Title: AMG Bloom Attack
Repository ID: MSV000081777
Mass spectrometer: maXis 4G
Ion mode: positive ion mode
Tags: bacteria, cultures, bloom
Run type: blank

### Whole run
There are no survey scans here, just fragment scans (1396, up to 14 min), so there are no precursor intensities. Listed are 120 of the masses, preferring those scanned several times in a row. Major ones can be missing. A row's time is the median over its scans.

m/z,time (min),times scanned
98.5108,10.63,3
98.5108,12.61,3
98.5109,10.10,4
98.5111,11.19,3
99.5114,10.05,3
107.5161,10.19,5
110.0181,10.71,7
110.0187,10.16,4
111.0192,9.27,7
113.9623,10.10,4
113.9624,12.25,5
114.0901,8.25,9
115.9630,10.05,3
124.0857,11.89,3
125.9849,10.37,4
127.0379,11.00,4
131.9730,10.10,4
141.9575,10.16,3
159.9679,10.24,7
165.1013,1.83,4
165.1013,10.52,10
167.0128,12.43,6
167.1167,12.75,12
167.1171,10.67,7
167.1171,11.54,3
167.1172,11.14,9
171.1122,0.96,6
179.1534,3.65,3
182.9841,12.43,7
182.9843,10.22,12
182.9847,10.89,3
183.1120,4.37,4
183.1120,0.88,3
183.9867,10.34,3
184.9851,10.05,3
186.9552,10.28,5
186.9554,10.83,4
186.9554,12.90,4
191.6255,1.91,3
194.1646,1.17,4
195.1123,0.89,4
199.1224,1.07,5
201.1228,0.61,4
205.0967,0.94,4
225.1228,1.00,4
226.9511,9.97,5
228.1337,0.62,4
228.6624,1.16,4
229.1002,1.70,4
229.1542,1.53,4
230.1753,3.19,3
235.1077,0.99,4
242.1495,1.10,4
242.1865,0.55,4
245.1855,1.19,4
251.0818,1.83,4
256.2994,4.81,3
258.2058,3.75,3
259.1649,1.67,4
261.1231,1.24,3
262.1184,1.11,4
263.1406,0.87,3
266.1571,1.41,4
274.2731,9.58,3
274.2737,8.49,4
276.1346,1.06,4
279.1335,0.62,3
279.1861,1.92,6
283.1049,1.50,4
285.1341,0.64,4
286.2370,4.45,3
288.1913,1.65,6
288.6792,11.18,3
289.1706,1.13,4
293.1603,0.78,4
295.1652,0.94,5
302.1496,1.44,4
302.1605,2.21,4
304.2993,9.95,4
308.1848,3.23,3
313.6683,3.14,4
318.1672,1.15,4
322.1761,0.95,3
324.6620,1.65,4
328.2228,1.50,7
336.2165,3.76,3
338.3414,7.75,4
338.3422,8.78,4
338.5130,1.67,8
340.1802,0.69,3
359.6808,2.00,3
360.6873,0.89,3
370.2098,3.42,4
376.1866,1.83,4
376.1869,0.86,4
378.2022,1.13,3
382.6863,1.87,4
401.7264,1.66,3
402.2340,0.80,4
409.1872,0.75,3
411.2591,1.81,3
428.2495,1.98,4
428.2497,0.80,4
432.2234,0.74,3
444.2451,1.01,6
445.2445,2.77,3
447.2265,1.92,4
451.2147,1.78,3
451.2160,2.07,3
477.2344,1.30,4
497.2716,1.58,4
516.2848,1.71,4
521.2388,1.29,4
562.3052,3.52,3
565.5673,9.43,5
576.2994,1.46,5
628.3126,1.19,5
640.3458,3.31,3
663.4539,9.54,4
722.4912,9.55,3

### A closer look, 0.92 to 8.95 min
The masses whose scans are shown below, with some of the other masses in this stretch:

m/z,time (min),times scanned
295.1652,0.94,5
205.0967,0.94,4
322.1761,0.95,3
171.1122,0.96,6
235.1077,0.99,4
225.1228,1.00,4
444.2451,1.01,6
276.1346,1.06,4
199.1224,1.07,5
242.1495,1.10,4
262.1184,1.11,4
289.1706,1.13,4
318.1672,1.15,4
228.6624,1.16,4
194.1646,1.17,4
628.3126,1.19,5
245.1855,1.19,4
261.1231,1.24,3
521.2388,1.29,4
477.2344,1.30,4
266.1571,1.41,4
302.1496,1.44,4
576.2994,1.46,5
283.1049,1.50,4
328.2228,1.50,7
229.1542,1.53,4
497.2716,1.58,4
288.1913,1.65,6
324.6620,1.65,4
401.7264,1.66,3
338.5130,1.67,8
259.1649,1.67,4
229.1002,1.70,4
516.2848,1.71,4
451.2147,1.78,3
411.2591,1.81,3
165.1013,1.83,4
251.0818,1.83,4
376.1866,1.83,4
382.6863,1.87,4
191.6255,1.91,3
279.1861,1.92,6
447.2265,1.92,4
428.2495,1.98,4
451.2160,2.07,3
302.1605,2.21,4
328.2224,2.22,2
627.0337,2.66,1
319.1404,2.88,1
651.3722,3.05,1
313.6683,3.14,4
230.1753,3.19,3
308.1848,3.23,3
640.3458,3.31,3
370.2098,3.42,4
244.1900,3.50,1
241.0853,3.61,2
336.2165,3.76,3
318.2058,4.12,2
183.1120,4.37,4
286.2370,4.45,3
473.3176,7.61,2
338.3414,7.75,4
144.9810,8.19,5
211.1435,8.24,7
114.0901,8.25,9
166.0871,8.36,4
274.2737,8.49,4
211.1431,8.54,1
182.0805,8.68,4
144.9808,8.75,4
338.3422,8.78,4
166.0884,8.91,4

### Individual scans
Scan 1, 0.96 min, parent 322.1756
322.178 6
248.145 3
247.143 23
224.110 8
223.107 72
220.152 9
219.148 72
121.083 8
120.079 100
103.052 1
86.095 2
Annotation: The ion is C16H24N3O4+. (p = 1.00) Class: Polypeptides. Possibly formed in the source.

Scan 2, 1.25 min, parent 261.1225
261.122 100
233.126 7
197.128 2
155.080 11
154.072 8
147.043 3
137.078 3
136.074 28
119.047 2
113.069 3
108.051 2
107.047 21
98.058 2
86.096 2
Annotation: The ion is C14H17N2O3+. (p = 1.00) Class: Carboxylic acids and derivatives. Possibly formed in the source.

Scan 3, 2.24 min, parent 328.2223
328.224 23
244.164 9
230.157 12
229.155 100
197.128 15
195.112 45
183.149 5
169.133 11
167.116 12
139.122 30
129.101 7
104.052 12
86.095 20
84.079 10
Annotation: C16H30N3O4+; most likely C16H29N3O4 as [M+H]+. No structure assigned. (p = 0.97).
Chance of each structure for C16H29N3O4 [M+H]+: Diprotin B, CC(C)CC(NC(=O)C1CCCN1C(=O)C(N)C(C)C)C(=O)O, p=9% | CCC(C)C(NC(=O)C1CCCN1C(=O)C(N)C(C)C)C(=O)O, p=4% | other, p=87%

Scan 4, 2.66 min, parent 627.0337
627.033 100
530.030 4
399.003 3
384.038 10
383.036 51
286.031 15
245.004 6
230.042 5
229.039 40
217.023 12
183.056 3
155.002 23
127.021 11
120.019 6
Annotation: Ion C17H14F3N8O13S+; neutral C17H13F3N8O13S, RDBE 14; structure open.

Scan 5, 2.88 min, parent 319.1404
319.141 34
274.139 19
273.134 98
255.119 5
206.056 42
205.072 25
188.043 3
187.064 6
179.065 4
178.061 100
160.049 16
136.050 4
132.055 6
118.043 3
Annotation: C15H19N4O4+; most likely C15H18N4O4 as [M+H]+. No structure assigned. (p = 0.99) Class: Carboxylic acids and derivatives.

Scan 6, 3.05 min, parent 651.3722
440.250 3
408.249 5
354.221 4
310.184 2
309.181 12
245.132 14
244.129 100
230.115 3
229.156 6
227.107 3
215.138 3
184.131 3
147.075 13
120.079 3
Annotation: C31H51N6O9+; most likely C31H50N6O9 as [M+H]+. No structure assigned. (p = 0.91)

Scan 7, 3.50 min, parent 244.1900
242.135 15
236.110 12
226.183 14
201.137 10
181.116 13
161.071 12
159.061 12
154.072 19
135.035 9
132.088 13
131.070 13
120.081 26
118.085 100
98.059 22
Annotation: The ion is C13H26NO3+. (p = 0.97)

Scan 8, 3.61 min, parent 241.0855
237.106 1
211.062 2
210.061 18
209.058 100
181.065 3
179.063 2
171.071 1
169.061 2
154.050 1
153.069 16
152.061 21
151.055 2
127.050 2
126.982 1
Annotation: Neutral formula C15H12O3 ([M+H]+); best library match Methyl 2-benzoylbenzoate, SMILES COC(=O)c1ccccc1C(=O)c1ccccc1.

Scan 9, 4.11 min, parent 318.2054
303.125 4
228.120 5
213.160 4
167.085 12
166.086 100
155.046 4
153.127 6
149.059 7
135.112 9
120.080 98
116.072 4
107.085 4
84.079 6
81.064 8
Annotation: The ion is C19H28NO3+. (p = 1.00) Class: Carboxylic acids and derivatives.

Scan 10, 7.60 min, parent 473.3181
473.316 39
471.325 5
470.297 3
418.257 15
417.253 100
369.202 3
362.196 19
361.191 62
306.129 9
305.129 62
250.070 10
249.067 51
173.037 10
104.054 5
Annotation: C29H46O3P+; most likely C29H45O3P as [M+H]+. No structure assigned. (p = 0.91). Class: Benzene and substituted derivatives.
Chance of each structure for C29H45O3P [M+H]+: CC(C)(C)c1ccc(OP(C)(=O)Oc2ccc(C(C)(C)C)cc2C(C)(C)C)c(C(C)(C)C)c1, p=25% | bis(2,4-ditert-butylphenyl) methyl phosphite, COP(Oc1ccc(C(C)(C)C)cc1C(C)(C)C)Oc1ccc(C(C)(C)C)cc1C(C)(C)C, p=14% | Cc1cc(C(C)(C)C)c(OP(O)Oc2ccc(C(C)(C)C)cc2C(C)(C)C)c(C(C)(C)C)c1, p=11% | other, p=50%

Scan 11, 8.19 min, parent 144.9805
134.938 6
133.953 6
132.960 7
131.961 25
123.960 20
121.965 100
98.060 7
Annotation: Likely inorganic or metal-containing ion. (p = 0.80)

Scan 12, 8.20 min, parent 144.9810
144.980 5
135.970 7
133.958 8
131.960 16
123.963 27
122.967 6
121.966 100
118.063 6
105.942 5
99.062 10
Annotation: Likely inorganic or metal-containing ion. (p = 0.80)

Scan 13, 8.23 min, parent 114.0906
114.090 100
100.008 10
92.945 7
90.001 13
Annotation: Best ion formula, uncertain: C6H12NO+. This scan alone may not settle the call.

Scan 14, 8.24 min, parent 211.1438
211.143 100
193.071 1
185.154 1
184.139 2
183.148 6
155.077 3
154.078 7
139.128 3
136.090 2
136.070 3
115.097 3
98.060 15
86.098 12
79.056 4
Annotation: Losses from the precursor: CO to 183.148. The ion is C11H19N2O2+.

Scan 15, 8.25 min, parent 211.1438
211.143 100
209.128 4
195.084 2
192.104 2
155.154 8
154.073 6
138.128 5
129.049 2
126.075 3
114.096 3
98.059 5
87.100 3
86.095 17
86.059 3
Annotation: Best ion formula, uncertain: C11H19N2O2+. (p = 0.80).
Chance of each structure for C11H18N2O2 [M+H]+: Cyclo(proline-leucine), CC(C)CC1NC(=O)C2CCCN2C1=O, p=8% | CCCCC1NC(=O)C2CCCN2C1=O, p=5% | other, p=87%

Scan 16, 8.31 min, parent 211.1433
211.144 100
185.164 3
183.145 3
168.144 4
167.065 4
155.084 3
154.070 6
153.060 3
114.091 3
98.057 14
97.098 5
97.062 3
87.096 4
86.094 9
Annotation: The ion is C11H19N2O2+.

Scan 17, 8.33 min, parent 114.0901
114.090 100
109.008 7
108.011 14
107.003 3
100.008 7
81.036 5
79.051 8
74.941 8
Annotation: Best ion formula, uncertain: C6H12NO+.

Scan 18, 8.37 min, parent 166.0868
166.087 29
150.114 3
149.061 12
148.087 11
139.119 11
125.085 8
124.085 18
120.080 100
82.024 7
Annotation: Losses from the precursor: CH2O2 to 120.080. Small ions: 120.080 C8H10N+. No formula scored well. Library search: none.

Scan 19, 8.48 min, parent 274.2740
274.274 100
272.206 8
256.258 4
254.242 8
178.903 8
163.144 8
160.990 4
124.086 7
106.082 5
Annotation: Best ion formula, uncertain: C16H36NO2+. This scan alone may not settle the call.

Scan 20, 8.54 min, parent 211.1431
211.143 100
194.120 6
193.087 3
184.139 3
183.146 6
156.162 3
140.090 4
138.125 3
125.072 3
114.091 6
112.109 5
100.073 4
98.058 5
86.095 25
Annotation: Losses from the precursor: CO to 183.146. Best ion formula, uncertain: C11H19N2O2+.

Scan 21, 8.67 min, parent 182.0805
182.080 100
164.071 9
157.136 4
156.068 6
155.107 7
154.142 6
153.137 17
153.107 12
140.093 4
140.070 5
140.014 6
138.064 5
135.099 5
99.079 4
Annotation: Losses from the precursor: C2H2O to 140.070. Best ion formula, uncertain: C9H12NO3+. This scan alone may not settle the call.

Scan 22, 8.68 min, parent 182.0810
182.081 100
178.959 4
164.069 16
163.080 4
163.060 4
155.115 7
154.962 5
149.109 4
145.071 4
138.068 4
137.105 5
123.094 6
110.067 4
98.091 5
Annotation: Losses from the precursor: H2O to 164.069. Best ion formula, uncertain: C9H12NO3+. This scan alone may not settle the call.

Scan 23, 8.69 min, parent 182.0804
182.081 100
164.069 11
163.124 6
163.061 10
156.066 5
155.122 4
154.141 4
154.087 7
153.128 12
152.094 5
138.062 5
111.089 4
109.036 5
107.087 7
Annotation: Losses from the precursor: H2O to 164.069. The ion is C9H12NO3+. This scan alone may not settle the call.

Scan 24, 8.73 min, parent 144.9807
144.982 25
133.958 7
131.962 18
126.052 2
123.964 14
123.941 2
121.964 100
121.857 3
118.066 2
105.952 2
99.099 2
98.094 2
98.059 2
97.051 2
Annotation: Likely inorganic or metal-containing ion. (p = 0.80)

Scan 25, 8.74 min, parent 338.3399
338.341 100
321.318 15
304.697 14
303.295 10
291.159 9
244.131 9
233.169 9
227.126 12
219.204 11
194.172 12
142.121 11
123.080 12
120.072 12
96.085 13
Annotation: Best ion formula, uncertain: C22H44NO+. This scan alone may not settle the call.

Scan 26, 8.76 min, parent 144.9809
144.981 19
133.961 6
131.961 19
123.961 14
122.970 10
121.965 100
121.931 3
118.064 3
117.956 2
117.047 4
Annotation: Likely inorganic or metal-containing ion. (p = 0.80)

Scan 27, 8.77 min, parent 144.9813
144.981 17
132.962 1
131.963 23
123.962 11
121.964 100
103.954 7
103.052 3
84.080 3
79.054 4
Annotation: Likely inorganic or metal-containing ion. (p = 0.80)

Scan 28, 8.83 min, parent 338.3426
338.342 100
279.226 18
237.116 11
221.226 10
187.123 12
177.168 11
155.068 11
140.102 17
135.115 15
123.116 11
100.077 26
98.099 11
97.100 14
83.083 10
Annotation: Small ions: 123.116 C9H15+, 97.100 C7H13+. No formula scored well. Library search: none.

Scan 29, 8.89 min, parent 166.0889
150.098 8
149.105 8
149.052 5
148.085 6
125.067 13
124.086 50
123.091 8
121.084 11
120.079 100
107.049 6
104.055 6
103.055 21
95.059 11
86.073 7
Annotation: No formula scored well. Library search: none.

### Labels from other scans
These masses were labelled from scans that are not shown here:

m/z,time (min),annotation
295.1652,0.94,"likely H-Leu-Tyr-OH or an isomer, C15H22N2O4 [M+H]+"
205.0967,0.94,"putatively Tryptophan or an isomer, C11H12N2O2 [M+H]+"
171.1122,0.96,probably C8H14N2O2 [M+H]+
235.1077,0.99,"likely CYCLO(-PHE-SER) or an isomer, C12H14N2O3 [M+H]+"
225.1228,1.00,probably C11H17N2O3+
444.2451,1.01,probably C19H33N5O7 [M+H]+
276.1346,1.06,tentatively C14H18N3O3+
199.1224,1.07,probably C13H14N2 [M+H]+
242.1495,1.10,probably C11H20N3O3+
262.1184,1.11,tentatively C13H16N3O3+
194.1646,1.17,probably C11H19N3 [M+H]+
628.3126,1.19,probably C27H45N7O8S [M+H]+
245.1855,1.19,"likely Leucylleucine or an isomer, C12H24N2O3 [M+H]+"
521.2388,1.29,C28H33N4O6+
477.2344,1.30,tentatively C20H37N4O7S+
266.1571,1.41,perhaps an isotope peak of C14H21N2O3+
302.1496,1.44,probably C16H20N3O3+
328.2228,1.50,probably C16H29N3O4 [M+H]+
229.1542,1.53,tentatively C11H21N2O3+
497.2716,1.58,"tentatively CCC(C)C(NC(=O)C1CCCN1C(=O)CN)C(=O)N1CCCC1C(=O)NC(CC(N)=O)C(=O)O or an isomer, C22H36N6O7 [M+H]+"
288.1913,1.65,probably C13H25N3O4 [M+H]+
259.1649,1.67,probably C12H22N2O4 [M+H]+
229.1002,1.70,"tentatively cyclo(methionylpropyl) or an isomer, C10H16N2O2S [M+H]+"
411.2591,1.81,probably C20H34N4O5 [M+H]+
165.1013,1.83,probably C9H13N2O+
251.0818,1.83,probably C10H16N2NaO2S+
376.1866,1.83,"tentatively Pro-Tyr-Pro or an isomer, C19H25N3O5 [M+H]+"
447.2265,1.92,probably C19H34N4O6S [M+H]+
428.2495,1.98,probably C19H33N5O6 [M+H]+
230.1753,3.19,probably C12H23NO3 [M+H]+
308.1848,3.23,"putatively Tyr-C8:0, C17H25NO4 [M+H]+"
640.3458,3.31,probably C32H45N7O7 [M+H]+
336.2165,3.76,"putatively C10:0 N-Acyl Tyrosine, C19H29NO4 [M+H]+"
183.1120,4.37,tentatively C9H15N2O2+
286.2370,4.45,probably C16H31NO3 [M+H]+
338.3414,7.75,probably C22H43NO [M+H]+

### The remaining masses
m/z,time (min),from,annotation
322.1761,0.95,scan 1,C16H24N3O4+
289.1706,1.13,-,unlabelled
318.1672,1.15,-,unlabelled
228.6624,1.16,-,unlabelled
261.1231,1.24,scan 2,C14H17N2O3+
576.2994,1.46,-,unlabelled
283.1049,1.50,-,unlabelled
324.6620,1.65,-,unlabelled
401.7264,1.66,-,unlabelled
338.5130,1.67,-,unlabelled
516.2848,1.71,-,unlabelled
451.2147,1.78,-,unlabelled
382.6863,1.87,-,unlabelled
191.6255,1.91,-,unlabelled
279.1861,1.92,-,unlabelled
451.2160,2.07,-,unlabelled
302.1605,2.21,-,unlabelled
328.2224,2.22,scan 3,probably C16H29N3O4 [M+H]+
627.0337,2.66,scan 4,C17H14F3N8O13S+
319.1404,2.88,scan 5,probably C15H18N4O4 [M+H]+
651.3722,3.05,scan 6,probably C31H50N6O9 [M+H]+
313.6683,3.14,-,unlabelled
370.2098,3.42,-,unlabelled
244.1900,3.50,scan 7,C13H26NO3+
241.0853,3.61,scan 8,"putatively Methyl 2-benzoylbenzoate, C15H12O3 [M+H]+, usually a lab contaminant"
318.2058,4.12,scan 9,C19H28NO3+
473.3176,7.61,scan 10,probably C29H45O3P [M+H]+
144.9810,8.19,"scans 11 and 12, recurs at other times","probably an inorganic or metal-containing ion (perhaps background, or a peak's tail)"
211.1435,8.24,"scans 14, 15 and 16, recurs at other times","probably C11H19N2O2+ (perhaps background, or a peak's tail)"
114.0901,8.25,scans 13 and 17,tentatively C6H12NO+
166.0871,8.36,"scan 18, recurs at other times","unlabelled (perhaps background, or a peak's tail)"
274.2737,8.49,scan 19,tentatively C16H36NO2+
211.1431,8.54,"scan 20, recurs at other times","tentatively C11H19N2O2+ (perhaps background, or a peak's tail)"
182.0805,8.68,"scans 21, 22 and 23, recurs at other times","tentatively C9H12NO3+ (perhaps background, or a peak's tail)"
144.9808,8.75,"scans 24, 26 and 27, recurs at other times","probably an inorganic or metal-containing ion (perhaps background, or a peak's tail)"
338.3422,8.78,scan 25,tentatively C22H44NO+
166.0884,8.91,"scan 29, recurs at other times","unlabelled (perhaps background, or a peak's tail)"